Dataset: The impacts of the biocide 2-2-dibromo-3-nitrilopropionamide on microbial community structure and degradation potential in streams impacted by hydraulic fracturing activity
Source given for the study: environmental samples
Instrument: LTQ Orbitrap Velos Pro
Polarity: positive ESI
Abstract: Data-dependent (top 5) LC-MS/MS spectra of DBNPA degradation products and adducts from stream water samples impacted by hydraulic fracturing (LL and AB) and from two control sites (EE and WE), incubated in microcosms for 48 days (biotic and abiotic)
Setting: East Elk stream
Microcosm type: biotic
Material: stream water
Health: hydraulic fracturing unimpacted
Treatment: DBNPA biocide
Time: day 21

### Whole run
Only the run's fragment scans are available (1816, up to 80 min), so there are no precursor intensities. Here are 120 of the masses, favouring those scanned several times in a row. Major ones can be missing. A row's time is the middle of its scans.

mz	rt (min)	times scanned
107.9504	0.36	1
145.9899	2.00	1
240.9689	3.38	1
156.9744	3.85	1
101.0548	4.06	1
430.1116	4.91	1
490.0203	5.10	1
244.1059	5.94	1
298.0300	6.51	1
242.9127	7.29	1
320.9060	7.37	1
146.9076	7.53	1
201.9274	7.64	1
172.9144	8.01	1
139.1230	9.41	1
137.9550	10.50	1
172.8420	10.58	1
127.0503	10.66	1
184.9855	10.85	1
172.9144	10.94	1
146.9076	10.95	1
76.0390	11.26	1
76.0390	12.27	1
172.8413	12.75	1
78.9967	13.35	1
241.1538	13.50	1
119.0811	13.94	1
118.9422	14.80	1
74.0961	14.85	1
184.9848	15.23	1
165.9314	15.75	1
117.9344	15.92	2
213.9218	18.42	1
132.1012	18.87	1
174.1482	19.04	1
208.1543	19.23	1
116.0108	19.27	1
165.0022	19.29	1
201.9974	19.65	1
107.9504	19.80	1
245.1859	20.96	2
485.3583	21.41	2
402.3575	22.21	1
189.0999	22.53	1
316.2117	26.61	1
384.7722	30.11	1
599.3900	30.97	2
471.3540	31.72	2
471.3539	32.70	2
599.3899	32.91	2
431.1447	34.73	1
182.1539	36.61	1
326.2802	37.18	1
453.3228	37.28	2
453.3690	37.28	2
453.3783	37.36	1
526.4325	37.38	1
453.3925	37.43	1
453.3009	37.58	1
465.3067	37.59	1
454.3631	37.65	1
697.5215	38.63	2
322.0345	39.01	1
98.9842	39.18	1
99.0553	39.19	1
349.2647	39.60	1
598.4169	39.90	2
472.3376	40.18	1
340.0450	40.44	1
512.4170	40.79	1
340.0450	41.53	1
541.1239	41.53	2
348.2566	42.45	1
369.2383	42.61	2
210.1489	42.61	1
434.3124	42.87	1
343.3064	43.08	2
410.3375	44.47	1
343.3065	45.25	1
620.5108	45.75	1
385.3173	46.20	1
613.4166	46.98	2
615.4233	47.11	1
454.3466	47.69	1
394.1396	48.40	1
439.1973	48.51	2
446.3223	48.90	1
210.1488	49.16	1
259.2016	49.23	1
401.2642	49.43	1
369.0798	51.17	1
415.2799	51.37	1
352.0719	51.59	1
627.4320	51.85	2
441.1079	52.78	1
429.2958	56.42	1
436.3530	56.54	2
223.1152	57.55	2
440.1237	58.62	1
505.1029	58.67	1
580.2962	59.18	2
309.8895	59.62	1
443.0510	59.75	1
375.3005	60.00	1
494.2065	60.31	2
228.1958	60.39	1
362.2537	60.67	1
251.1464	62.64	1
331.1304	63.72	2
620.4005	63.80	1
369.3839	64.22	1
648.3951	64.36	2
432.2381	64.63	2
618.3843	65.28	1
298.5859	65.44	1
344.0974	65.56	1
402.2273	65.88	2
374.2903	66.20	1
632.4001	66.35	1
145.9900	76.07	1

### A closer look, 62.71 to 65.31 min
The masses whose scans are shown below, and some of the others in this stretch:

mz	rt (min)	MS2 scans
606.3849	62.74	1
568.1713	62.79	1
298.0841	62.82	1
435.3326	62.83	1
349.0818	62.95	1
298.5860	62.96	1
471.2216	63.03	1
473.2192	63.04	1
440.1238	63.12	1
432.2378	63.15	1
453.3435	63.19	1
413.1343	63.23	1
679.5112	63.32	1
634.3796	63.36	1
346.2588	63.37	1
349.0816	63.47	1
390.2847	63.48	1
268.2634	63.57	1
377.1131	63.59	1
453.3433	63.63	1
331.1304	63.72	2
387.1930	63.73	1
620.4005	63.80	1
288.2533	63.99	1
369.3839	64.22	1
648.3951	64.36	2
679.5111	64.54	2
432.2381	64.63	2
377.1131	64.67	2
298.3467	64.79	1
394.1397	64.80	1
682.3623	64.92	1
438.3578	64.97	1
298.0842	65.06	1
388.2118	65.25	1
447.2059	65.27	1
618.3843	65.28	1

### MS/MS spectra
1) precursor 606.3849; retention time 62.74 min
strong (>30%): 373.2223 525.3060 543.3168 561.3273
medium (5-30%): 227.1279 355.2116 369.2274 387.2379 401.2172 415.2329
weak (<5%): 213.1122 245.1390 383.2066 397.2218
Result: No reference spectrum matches. Formula candidates: C30H56NO11+ 0.28. Losses from the precursor: C2H7N to 561.3273.

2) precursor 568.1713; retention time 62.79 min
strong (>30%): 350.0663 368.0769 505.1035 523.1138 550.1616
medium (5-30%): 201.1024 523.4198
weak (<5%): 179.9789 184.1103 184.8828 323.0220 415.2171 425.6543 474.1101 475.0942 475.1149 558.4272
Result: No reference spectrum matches. Formula candidates: C31H26N3O8+ 0.30; C26H31N3NaO8S+ 0.08. Losses from the precursor: H2O to 550.1616, C2H7N to 523.1138.

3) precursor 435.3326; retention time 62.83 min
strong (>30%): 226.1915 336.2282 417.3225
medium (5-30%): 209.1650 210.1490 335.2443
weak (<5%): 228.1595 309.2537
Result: Best ion formula, uncertain: C24H43N4O3+. This ion alone may not settle the call.
Assigned peaks:
209.1650 = C12H21N2O+
210.1490 = C12H20NO2+
226.1915 = C12H24N3O+
335.2443 = C18H31N4O2+
336.2282 = C18H30N3O3+ (C6H13N lost)
417.3225 = C24H41N4O2+ (H2O lost)

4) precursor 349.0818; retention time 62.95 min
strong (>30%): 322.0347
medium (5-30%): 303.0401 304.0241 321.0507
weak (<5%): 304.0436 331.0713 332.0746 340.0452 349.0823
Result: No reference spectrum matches. No formula scored well. Losses from the precursor: C2H4 to 321.0507, C2H7N to 304.0241.

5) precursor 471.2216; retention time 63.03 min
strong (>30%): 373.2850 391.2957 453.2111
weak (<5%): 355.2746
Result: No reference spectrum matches. Formula candidates: C23H40BrN2O3+ 0.11. Losses from the precursor: H2O to 453.2111.

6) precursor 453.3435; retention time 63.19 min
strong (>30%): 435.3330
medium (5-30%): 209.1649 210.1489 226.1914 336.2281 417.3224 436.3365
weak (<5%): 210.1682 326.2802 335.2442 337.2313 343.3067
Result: [M+H]+ of C24H44N4O4; a weak lead is O=C1CCCCC(=O)NCCCCCCNC(=O)CCCCC(=O)NCCCCCCN1 or something close to it. Class: Lactams.
Ranked candidates for C24H44N4O4 [M+H]+:
O=C1CCCCC(=O)NCCCCCCNC(=O)CCCCC(=O)NCCCCCCN1: 0.38
O=C1CCCCCNC(=O)CCCCCNC(=O)CCCCCNC(=O)CCCCCN1: 0.08
not listed: 0.54
Assigned peaks:
209.1649 = C12H21N2O+
210.1489 = C12H20NO2+
226.1914 = C12H24N3O+
336.2281 = C18H30N3O3+
417.3224 = C24H41N4O2+ (2 H2O lost)
435.3330 = C24H43N4O3+ (H2O lost)

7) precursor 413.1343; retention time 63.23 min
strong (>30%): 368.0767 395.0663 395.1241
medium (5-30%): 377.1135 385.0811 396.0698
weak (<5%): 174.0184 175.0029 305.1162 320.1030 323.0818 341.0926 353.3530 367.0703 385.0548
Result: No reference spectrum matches. No formula scored well. Losses from the precursor: H2O to 395.1241, C2H7N to 368.0767.

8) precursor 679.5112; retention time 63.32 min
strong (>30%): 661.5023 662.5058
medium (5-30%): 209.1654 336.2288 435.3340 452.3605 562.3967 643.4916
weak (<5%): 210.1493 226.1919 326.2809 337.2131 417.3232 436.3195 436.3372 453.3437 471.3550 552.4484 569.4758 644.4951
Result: Ion C36H67N6O6+, likely [M+H]+ of C36H66N6O6; structure open.
Ranked candidates for C36H66N6O6 [M+H]+:
O=C1CCCCC(=O)NCCCCCCNC(=O)CCCCC(=O)NCCCCCCNC(=O)CCCCC(=O)NCCCCCCN1: 0.16
not listed: 0.84
Assigned peaks:
209.1654 = C12H21N2O+
326.2809 = C18H36N3O2+
336.2288 = C18H30N3O3+
435.3340 = C24H43N4O3+
436.3195 = C24H42N3O4+
452.3605 = C24H46N5O3+
453.3437 = C24H45N4O4+
562.3967 = C30H52N5O5+
643.4916 = C36H63N6O4+ (2 H2O lost)
661.5023 = C36H65N6O5+ (H2O lost)

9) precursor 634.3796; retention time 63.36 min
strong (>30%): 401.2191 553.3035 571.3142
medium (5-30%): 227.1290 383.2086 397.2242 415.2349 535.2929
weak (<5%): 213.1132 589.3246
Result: Best ion formula, uncertain: C31H56NO12+.
Assigned peaks:
227.1290 = C12H19O4+
383.2086 = C20H31O7+
397.2242 = C21H33O7+
401.2191 = C20H33O8+
415.2349 = C21H35O8+
535.2929 = C29H43O9+
553.3035 = C29H45O10+
571.3142 = C29H47O11+

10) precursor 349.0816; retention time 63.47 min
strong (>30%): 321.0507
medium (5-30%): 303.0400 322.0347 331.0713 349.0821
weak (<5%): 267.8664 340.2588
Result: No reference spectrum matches. Formula candidates: C19H13N2O5+ 0.72. The first would be C19H12N2O5 as [M+H]+. Under C19H13N2O5+: fragment formulas: 331.0713 C19H11N2O4+, 321.0507 C17H9N2O5+. Losses from the precursor: H2O to 331.0713, C2H4 to 321.0507, C2H6O to 303.0400.

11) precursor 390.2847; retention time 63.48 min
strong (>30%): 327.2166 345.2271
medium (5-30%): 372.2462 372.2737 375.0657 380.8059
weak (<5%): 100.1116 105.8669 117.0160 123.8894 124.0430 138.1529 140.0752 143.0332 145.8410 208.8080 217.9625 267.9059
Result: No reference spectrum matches. Formula candidates: C20H40NO6+ 0.89. The first would be C20H39NO6 as [M+H]+. Under C20H40NO6+: peaks explained: 372.2737 C20H38NO5+, 345.2271 C18H33O6+, 327.2166 C18H31O5+, 100.1116 C6H14N+. Losses from the precursor: H2O to 372.2737, C2H7N to 345.2271.

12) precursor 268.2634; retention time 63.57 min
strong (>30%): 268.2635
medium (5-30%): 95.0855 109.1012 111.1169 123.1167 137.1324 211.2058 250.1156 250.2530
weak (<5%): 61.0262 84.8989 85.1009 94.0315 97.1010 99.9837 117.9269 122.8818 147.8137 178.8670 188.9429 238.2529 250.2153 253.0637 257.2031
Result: Best ion formula, uncertain: C17H34NO+.
Assigned peaks:
85.1009 = C6H13+
95.0855 = C7H11+
97.1010 = C7H13+
109.1012 = C8H13+
111.1169 = C8H15+
123.1167 = C9H15+
137.1324 = C10H17+
211.2058 = C14H27O+ (C3H7N lost)
238.2529 = C16H32N+ (CH2O lost)
250.2530 = C17H32N+ (H2O lost)
268.2635 = precursor

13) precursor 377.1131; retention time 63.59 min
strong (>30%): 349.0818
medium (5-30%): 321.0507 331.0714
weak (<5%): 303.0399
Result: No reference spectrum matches. Formula candidates: C21H17N2O5+ 0.37. Losses from the precursor: C2H4 to 349.0818, C2H6O to 331.0714, C4H8 to 321.0507.

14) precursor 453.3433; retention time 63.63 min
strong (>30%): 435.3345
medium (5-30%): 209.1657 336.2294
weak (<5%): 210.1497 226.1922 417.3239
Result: [M+H]+ of C24H44N4O4; a weak lead is O=C1CCCCC(=O)NCCCCCCNC(=O)CCCCC(=O)NCCCCCCN1 or something close to it. Class: Lactams.
Ranked candidates for C24H44N4O4 [M+H]+:
O=C1CCCCC(=O)NCCCCCCNC(=O)CCCCC(=O)NCCCCCCN1: 0.38
O=C1CCCCCNC(=O)CCCCCNC(=O)CCCCCNC(=O)CCCCCN1: 0.08
not listed: 0.54
Assigned peaks:
209.1657 = C12H21N2O+
226.1922 = C12H24N3O+
336.2294 = C18H30N3O3+
435.3345 = C24H43N4O3+ (H2O lost)

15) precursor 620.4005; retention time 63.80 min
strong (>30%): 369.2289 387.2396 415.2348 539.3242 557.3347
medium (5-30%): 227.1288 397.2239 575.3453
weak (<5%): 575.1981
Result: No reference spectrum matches. Formula candidates: C31H58NO11+ 0.22. Losses from the precursor: C2H7N to 575.3453.

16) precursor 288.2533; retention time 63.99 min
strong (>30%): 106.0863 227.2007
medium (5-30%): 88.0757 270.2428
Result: [M+H]+ of C16H33NO3; a weak lead is Lauryl diethanolamide, CCCCCCCCCCCC(=O)N(CCO)CCO or something close to it. Class: Fatty Acyls.
Assigned peaks:
88.0757 = C4H10NO+
106.0863 = C4H12NO2+
227.2007 = C14H27O2+ (C2H7NO lost)
270.2428 = C16H32NO2+ (H2O lost)

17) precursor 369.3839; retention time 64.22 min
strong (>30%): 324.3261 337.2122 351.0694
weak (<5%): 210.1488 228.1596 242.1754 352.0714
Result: [M+H]+ of C23H48N2O; a weak lead is Stearamidopropyl dimethylamine, CCCCCCCCCCCCCCCCCC(=O)NCCCN(C)C or something close to it. Some main peaks are unassigned, so the spectrum may be mixed.

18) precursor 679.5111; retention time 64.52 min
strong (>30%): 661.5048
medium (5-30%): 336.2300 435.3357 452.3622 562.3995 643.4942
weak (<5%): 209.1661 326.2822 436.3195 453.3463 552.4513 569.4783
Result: [M+H]+ of C36H66N6O6; a weak lead is O=C1CCCCC(=O)NCCCCCCNC(=O)CCCCC(=O)NCCCCCCNC(=O)CCCCC(=O)NCCCCCCN1 or something close to it.
Ranked candidates for C36H66N6O6 [M+H]+:
O=C1CCCCC(=O)NCCCCCCNC(=O)CCCCC(=O)NCCCCCCNC(=O)CCCCC(=O)NCCCCCCN1: 0.38
not listed: 0.62
Assigned peaks:
209.1661 = C12H21N2O+
435.3357 = C24H43N4O3+
452.3622 = C24H46N5O3+
643.4942 = C36H63N6O4+ (2 H2O lost)
661.5048 = C36H65N6O5+ (H2O lost)

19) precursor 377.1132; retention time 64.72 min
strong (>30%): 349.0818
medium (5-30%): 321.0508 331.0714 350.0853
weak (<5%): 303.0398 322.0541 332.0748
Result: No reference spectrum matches. Formula candidates: C21H17N2O5+ 0.38. Losses from the precursor: C2H4 to 349.0818, C2H6O to 331.0714, C4H8 to 321.0508.

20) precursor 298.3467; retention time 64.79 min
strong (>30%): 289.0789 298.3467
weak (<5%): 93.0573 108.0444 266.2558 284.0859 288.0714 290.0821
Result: Best ion formula, uncertain: C20H44N+.

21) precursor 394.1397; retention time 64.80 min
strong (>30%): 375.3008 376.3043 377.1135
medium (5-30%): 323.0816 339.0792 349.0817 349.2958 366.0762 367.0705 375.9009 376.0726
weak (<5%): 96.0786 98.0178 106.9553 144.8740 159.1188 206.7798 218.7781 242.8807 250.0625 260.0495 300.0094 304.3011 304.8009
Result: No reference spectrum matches. No formula scored well. Losses from the precursor: NH3 to 377.1135, C2H7N to 349.0817.

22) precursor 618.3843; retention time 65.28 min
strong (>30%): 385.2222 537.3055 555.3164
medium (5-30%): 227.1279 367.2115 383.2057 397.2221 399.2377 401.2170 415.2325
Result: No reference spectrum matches. Formula candidates: C31H56NO11+ 0.36.

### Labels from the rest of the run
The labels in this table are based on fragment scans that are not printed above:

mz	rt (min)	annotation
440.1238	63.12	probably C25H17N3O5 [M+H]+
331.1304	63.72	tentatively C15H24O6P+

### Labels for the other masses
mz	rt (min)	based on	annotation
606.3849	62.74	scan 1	unlabelled
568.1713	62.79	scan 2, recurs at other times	unlabelled (perhaps background, or a peak's tail)
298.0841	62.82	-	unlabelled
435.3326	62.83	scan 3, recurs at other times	tentatively C24H43N4O3+ (perhaps background, or a peak's tail)
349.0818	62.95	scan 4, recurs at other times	unlabelled (perhaps background, or a peak's tail)
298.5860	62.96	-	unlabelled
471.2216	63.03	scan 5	unlabelled
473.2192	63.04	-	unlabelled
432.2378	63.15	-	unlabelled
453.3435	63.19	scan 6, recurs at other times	tentatively O=C1CCCCC(=O)NCCCCCCNC(=O)CCCCC(=O)NCCCCCCN1 or an isomer, C24H44N4O4 [M+H]+, usually a lab contaminant (perhaps background, or a peak's tail)
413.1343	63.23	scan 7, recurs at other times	unlabelled (perhaps background, or a peak's tail)
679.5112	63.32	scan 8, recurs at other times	probably C36H66N6O6 [M+H]+ (perhaps background, or a peak's tail)
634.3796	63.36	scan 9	tentatively C31H56NO12+
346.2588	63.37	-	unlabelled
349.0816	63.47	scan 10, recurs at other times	unlabelled (perhaps background, or a peak's tail)
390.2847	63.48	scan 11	unlabelled
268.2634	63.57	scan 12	tentatively C17H34NO+
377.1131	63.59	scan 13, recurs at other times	unlabelled (perhaps background, or a peak's tail)
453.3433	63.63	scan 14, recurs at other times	tentatively O=C1CCCCC(=O)NCCCCCCNC(=O)CCCCC(=O)NCCCCCCN1 or an isomer, C24H44N4O4 [M+H]+, usually a lab contaminant (perhaps background, or a peak's tail)
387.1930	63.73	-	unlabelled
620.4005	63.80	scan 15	unlabelled
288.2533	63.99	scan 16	tentatively Lauryl diethanolamide or an isomer, C16H33NO3 [M+H]+, usually a lab contaminant
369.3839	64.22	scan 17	tentatively Stearamidopropyl dimethylamine or an isomer, C23H48N2O [M+H]+ (the spectrum may be mixed), usually a lab contaminant
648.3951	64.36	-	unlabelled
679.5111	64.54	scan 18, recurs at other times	tentatively O=C1CCCCC(=O)NCCCCCCNC(=O)CCCCC(=O)NCCCCCCNC(=O)CCCCC(=O)NCCCCCCN1 or an isomer, C36H66N6O6 [M+H]+, usually a lab contaminant (perhaps background, or a peak's tail)
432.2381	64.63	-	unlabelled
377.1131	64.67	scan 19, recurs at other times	unlabelled (perhaps background, or a peak's tail)
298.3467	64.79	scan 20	tentatively C20H44N+
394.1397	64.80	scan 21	unlabelled
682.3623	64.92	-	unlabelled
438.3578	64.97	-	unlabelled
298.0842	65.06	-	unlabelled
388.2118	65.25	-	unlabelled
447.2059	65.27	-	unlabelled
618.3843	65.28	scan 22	unlabelled